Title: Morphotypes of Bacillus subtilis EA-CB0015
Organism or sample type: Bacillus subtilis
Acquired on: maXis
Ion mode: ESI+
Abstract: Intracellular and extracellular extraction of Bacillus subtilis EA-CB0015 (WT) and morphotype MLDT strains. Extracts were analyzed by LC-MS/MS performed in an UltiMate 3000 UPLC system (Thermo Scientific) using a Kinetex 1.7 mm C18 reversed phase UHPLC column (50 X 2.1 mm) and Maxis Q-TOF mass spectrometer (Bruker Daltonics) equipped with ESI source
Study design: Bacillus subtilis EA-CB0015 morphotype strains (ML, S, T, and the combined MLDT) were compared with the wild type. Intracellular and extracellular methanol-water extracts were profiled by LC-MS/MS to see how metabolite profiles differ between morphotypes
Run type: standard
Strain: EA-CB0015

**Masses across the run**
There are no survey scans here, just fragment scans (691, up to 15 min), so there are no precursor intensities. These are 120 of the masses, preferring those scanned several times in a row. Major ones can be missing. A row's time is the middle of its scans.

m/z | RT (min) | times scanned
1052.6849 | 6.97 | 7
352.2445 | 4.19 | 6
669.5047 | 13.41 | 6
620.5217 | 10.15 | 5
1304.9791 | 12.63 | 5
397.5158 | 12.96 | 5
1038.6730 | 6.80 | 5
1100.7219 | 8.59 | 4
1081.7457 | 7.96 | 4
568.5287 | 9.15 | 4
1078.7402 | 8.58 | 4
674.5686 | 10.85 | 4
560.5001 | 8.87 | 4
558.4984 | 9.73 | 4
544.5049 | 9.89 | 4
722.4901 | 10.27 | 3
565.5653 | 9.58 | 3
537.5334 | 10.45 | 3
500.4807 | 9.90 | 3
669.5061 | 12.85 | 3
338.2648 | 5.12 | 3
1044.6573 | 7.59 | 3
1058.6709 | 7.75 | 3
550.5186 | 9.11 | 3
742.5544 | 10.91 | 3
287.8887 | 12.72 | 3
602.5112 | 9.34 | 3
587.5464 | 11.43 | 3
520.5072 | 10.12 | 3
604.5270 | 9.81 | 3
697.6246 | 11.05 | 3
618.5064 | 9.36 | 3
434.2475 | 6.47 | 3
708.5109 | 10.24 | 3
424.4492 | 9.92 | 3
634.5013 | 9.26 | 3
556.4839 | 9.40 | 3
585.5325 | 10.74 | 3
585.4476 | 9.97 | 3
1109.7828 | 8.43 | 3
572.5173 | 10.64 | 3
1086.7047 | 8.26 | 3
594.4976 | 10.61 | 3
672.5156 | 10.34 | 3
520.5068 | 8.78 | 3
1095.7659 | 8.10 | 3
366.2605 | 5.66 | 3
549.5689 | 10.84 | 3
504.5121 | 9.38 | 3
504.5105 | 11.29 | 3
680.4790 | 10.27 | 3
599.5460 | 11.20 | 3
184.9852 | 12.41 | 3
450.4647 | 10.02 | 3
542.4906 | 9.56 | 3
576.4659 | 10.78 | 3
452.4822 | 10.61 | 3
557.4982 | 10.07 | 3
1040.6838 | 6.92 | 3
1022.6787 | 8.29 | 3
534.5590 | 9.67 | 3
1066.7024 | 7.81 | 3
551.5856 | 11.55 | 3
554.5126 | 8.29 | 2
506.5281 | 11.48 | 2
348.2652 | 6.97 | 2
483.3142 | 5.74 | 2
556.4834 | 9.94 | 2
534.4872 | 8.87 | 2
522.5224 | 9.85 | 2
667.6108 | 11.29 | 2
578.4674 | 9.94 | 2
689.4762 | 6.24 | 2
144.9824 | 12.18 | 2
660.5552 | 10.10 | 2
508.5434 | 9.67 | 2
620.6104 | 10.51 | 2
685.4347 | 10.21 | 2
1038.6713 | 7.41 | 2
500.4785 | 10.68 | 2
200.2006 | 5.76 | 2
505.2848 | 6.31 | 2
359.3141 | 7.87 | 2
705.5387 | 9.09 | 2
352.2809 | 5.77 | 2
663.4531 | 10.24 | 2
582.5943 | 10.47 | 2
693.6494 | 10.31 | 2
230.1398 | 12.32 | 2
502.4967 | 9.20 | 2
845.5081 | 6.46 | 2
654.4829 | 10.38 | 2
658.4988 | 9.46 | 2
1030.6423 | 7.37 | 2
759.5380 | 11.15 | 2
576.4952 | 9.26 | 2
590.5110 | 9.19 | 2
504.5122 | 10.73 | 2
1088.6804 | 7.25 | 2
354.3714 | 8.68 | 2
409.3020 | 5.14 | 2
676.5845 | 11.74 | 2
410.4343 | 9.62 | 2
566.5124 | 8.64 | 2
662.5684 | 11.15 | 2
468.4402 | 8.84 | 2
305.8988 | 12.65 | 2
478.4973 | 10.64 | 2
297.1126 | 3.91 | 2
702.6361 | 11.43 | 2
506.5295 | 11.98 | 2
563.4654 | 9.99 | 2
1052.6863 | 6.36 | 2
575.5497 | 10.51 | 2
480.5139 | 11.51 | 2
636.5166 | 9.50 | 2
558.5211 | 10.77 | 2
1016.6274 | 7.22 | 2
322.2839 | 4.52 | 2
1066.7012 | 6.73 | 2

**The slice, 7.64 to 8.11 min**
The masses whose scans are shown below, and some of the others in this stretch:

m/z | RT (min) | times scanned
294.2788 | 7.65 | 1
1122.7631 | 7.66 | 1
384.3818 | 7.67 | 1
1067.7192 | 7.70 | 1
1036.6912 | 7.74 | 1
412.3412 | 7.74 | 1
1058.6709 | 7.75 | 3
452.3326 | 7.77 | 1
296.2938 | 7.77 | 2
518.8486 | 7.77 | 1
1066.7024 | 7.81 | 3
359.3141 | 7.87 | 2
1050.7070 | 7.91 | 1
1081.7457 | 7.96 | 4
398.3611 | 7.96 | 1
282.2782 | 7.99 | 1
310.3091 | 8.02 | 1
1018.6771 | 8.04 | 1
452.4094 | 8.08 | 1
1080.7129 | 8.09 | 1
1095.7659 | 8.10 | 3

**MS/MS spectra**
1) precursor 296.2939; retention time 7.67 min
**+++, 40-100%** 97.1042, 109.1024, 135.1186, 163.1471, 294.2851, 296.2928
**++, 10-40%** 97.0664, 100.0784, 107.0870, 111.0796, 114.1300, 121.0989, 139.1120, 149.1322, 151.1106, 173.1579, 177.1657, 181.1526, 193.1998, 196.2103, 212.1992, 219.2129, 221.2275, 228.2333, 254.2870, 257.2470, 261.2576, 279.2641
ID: Tentative composition C19H38NO+. Some main peaks are unassigned, so the spectrum may be mixed.

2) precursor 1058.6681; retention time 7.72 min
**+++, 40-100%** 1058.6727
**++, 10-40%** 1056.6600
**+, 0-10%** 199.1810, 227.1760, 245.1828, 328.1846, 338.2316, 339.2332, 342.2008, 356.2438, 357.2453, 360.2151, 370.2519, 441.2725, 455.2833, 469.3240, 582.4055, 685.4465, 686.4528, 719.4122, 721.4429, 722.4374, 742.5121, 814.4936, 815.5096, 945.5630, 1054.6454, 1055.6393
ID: Tentative composition C53H93N7NaO13+.

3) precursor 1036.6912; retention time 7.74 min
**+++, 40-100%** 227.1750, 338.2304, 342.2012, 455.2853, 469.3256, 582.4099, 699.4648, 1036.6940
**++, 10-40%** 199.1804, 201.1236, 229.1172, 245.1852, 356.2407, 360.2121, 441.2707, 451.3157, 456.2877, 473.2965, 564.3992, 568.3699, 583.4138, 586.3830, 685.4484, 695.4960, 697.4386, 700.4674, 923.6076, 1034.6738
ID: Ion C53H94N7O13+, likely [M+H]+ of C53H93N7O13; structure open. Estimated probability 0.91. Likely class: Peptidomimetics.
Peaks: 1036.6940 C53H94N7O13+ precursor | 227.1750 C12H23N2O2+ | 201.1236 C9H17N2O3+ | 199.1804 C11H23N2O+

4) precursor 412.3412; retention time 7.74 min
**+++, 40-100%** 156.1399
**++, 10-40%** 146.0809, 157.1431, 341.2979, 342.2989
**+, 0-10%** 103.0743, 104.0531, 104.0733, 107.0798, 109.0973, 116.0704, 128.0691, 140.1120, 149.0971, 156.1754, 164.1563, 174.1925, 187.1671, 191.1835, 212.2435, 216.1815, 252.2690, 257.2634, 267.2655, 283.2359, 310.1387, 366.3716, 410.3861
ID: Tentative composition C24H46NO4+. Estimated probability 0.50.
Peaks: 342.2989 C20H40NO3+ (loss of C4H6O) | 252.2690 C17H34N+ | 156.1754 C10H22N+ | 156.1399 C9H18NO+ | 149.0971 C10H13O+ | 146.0809 C6H12NO3+ | 116.0704 C5H10NO2+ | 103.0743 C5H11O2+

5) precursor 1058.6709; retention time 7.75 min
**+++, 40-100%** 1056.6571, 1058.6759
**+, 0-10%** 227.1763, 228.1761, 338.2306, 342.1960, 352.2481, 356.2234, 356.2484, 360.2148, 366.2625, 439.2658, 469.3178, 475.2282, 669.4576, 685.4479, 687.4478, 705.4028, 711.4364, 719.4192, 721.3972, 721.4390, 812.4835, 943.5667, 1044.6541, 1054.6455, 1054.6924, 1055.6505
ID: Comes out with scan 3, and together they fit one molecule, C53H93N7O13, as [M+H]+ there and [M+Na]+ here. That would make the ion C53H93N7NaO13+.

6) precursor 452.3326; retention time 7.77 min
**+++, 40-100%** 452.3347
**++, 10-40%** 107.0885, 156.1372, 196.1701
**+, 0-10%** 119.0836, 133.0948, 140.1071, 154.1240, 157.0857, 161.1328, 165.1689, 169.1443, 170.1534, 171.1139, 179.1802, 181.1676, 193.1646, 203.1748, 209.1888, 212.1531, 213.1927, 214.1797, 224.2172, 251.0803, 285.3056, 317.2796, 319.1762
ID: By mass alone: 161.1328 C12H17+, 154.1240 C9H16NO+. No formula scored well. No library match.

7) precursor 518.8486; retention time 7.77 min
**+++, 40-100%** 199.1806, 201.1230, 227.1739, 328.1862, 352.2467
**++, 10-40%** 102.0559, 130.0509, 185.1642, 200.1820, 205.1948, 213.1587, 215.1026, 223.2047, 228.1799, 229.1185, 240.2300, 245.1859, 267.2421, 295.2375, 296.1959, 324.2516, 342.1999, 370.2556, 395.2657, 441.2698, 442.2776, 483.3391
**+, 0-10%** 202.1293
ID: By mass alone: 102.0559 C4H8NO2+. No formula scored well. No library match.

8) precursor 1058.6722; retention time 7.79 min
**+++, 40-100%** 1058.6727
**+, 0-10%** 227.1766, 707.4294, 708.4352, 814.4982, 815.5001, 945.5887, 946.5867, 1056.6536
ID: Elutes with scan 3, and together they fit one molecule, C53H93N7O13, as [M+H]+ there and [M+Na]+ here. Tentatively CCCCCCCCCCCCCC1CC(=O)NC(CCC(=O)O)C(=O)NC(C(C)C)C(=O)NC(CC(C)C)C(=O)NC(C(C)C)C(=O)NC(CC(=O)O)C(=O)NC(CC(C)C)C(=O)NC(CC(C)C)C(=O)O1 or a related isomer (C53H93N7O13, [M+Na]+). Estimated probability 0.50.

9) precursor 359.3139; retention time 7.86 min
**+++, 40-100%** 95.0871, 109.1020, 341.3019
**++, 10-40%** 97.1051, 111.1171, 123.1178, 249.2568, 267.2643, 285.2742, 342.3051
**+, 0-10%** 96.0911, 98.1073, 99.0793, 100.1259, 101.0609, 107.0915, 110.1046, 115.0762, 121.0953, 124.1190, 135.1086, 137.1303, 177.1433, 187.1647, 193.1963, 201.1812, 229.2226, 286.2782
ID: Probably MG 18:0, C21H42O4, as [M+H]+. A better scan would help confirm this. Estimated probability 0.84.
Peaks: 249.2568 C18H33+ | 193.1963 C14H25+ | 123.1178 C9H15+ | 115.0762 C6H11O2+ | 111.1171 C8H15+ | 109.1020 C8H13+ | 101.0609 C5H9O2+ | 99.0793 C6H11O+ | 95.0871 C7H11+

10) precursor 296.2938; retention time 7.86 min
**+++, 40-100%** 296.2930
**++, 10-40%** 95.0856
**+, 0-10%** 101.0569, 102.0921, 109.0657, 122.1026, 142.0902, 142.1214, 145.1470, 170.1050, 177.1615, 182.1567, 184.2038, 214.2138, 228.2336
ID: Tentative composition C19H38NO+. A better scan would help confirm this.

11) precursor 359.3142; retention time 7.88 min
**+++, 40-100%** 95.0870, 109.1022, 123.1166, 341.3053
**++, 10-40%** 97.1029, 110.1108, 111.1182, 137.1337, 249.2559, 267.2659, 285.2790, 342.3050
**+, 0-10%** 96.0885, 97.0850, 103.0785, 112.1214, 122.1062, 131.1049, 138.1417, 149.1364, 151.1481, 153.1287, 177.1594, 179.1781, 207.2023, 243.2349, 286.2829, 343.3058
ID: Probably MG 18:0, C21H42O4, as [M+H]+. Estimated probability 0.87.
Peaks: 341.3053 C21H41O3+ (loss of H2O) | 285.2790 C18H37O2+ (loss of C3H6O2) | 151.1481 C11H19+ | 137.1337 C10H17+ | 123.1166 C9H15+ | 111.1182 C8H15+ | 109.1022 C8H13+ | 97.1029 C7H13+ | 95.0870 C7H11+

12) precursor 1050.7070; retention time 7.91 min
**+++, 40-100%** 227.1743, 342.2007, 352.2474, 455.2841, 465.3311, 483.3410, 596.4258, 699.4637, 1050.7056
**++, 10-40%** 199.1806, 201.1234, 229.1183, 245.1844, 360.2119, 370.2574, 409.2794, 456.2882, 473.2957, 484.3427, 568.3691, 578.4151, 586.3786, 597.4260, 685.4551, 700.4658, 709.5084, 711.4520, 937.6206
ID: Ion C54H96N7O13+, likely [M+H]+ of C54H95N7O13; structure open. Estimated probability 0.98.
Peaks: 1050.7056 C54H96N7O13+ precursor | 201.1234 C9H17N2O3+ | 199.1806 C11H23N2O+

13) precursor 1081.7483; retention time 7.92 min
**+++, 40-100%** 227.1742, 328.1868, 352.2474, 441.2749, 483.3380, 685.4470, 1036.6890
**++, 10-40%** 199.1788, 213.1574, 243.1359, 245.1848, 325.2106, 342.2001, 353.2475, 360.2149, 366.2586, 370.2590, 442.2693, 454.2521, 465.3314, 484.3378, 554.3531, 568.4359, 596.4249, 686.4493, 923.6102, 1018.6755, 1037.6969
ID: Tentative composition C55H101N8O13+. Estimated probability 0.69.
Peaks: 1037.6969 C52H93N8O13+ (loss of C3H8) | 1036.6890 C53H94N7O13+ (loss of C2H7N) | 1018.6755 C53H92N7O12+ | 366.2586 C16H36N3O6+

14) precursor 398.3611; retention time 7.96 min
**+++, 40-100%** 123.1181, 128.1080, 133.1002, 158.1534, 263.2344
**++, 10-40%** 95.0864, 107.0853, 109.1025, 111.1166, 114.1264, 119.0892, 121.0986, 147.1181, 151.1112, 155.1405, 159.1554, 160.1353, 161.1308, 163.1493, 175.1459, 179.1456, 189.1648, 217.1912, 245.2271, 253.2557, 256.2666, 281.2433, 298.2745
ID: Tentative formulas, best first: C24H48NO3+ 0.59. The first would be C24H47NO3 as [M+H]+. Assuming C24H48NO3+: peaks explained: 298.2745 C18H36NO2+, 256.2666 C16H34NO+, 189.1648 C14H21+, 163.1493 C12H19+, 158.1534 C9H20NO+, 151.1112 C10H15O+, 147.1181 C11H15+, 133.1002 C10H13+, 128.1080 C7H14NO+, 123.1181 C9H15+, 111.1166 C8H15+, 109.1025 C8H13+, 107.0853 C8H11+, 95.0864 C7H11+. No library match.

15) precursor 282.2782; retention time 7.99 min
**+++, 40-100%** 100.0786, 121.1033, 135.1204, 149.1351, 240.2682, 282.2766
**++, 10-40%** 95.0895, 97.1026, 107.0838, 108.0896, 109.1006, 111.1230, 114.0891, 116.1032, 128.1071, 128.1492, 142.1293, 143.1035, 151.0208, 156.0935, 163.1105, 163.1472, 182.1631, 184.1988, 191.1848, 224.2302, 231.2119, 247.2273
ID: Tentative composition C18H36NO+. Some main peaks are unassigned, so the spectrum may be mixed.

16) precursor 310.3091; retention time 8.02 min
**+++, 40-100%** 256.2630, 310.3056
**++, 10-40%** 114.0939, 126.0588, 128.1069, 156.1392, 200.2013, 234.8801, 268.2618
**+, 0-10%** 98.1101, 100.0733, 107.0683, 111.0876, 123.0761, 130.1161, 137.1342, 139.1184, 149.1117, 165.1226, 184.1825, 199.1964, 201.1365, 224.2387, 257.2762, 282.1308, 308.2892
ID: Losses from the precursor: C3H6 to 268.2618. Tentative formulas, best first: C20H40NO+ 0.58. The first would be C20H39NO as [M+H]+. Assuming C20H40NO+: fragments: 268.2618 C17H34NO+, 256.2630 C16H34NO+, 224.2387 C15H30N+, 200.2013 C12H26NO+, 156.1392 C9H18NO+, 137.1342 C10H17+, 128.1069 C7H14NO+. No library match.

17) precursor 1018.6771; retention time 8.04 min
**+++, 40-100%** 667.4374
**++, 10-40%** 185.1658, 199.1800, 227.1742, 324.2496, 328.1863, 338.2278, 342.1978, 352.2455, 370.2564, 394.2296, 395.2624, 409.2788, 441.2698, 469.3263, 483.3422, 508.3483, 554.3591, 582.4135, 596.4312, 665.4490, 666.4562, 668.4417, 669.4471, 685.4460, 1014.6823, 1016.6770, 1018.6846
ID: Tentatively Surfactin C, CC(C)CCCCCCCCCC1CC(O)=NC(CCC(=O)O)C(O)=NC(CC(C)C)C(O)=NC(CC(C)C)C(O)=NC(C(C)C)C(O)=NC(CC(=O)O)C(O)=NC(CC(C)C)C(O)=NC(CC(C)C)C(=O)O1 or a related isomer (C53H93N7O13, [M+H-H2O]+). Estimated probability 0.68.
Peaks: 1018.6846 C53H92N7O12+ precursor | 199.1800 C11H23N2O+ | 185.1658 C10H21N2O+
Chance of each structure for C53H93N7O13 [M+H-H2O]+: Surfactin C, CC(C)CCCCCCCCCC1CC(O)=NC(CCC(=O)O)C(O)=NC(CC(C)C)C(O)=NC(CC(C)C)C(O)=NC(C(C)C)C(O)=NC(CC(=O)O)C(O)=NC(CC(C)C)C(O)=NC(CC(C)C)C(=O)O1 (0.24) | other (0.76)

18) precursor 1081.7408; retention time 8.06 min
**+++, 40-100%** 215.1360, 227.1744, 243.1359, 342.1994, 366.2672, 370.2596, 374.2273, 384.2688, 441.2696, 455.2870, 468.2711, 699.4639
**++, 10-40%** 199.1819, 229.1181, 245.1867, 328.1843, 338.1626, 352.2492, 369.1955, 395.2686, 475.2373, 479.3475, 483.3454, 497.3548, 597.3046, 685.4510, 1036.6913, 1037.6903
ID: Tentative composition C55H101N8O13+. Another ion of the same compound would help confirm this. Estimated probability 0.77.
Peaks: 1037.6903 C52H93N8O13+ (loss of C3H8) | 1036.6913 C53H94N7O13+ (loss of C2H7N) | 245.1867 C12H25N2O3+ | 199.1819 C11H23N2O+

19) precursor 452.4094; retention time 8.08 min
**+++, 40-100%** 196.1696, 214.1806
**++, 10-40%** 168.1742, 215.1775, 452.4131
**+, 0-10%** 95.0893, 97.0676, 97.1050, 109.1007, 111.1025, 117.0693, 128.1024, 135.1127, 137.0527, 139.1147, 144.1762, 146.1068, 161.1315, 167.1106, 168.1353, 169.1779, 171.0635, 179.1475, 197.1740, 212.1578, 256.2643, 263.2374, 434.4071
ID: Tentative composition C28H54NO3+. Estimated probability 0.81.
Peaks: 452.4131 C28H54NO3+ precursor | 263.2374 C18H31O+ | 256.2643 C16H34NO+ | 214.1806 C12H24NO2+ | 196.1696 C12H22NO+ | 168.1742 C11H22N+ | 161.1315 C12H17+ | 144.1762 C9H22N+ | 117.0693 C9H9+ | 109.1007 C8H13+

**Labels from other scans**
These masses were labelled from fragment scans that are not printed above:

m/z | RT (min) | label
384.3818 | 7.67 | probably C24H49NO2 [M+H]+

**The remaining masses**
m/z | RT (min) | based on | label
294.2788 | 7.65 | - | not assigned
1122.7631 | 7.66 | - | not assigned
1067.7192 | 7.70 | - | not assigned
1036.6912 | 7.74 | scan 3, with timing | probably [M+H]+ of the molecule that gives 1058.6709 (C53H93N7O13)
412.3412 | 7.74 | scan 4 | tentatively C24H46NO4+
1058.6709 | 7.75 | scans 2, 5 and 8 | tentatively CCCCCCCCCCCCCC1CC(=O)NC(CCC(=O)O)C(=O)NC(C(C)C)C(=O)NC(CC(C)C)C(=O)NC(C(C)C)C(=O)NC(CC(=O)O)C(=O)NC(CC(C)C)C(=O)NC(CC(C)C)C(=O)O1 or an isomer, C53H93N7O13 [M+Na]+
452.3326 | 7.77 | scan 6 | not assigned
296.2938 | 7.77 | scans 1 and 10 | tentatively C19H38NO+ (the spectrum may be mixed)
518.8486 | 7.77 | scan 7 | not assigned
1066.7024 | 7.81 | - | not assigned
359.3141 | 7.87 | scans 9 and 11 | likely MG 18:0, C21H42O4 [M+H]+
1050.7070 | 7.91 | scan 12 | probably C54H95N7O13 [M+H]+
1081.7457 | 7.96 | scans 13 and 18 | tentatively C55H101N8O13+
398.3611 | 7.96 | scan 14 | not assigned
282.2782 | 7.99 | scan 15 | tentatively C18H36NO+ (the spectrum may be mixed)
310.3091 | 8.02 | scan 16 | not assigned
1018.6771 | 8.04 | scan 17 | tentatively Surfactin C or an isomer, C53H93N7O13 [M+H-H2O]+
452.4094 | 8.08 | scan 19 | tentatively C28H54NO3+
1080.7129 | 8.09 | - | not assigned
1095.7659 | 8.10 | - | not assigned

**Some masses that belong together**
- At 7.75 min, 2 masses probably come from one molecule, tentatively CCCCCCCCCCCCCC1CC(=O)NC(CCC(=O)O)C(=O)NC(C(C)C)C(=O)NC(CC(C)C)C(=O)NC(C(C)C)C(=O)NC(CC(=O)O)C(=O)NC(CC(C)C)C(=O)NC(CC(C)C)C(=O)O1 or an isomer (C53H93N7O13): 1058.6709 [M+Na]+ and 1036.6912 [M+H]+.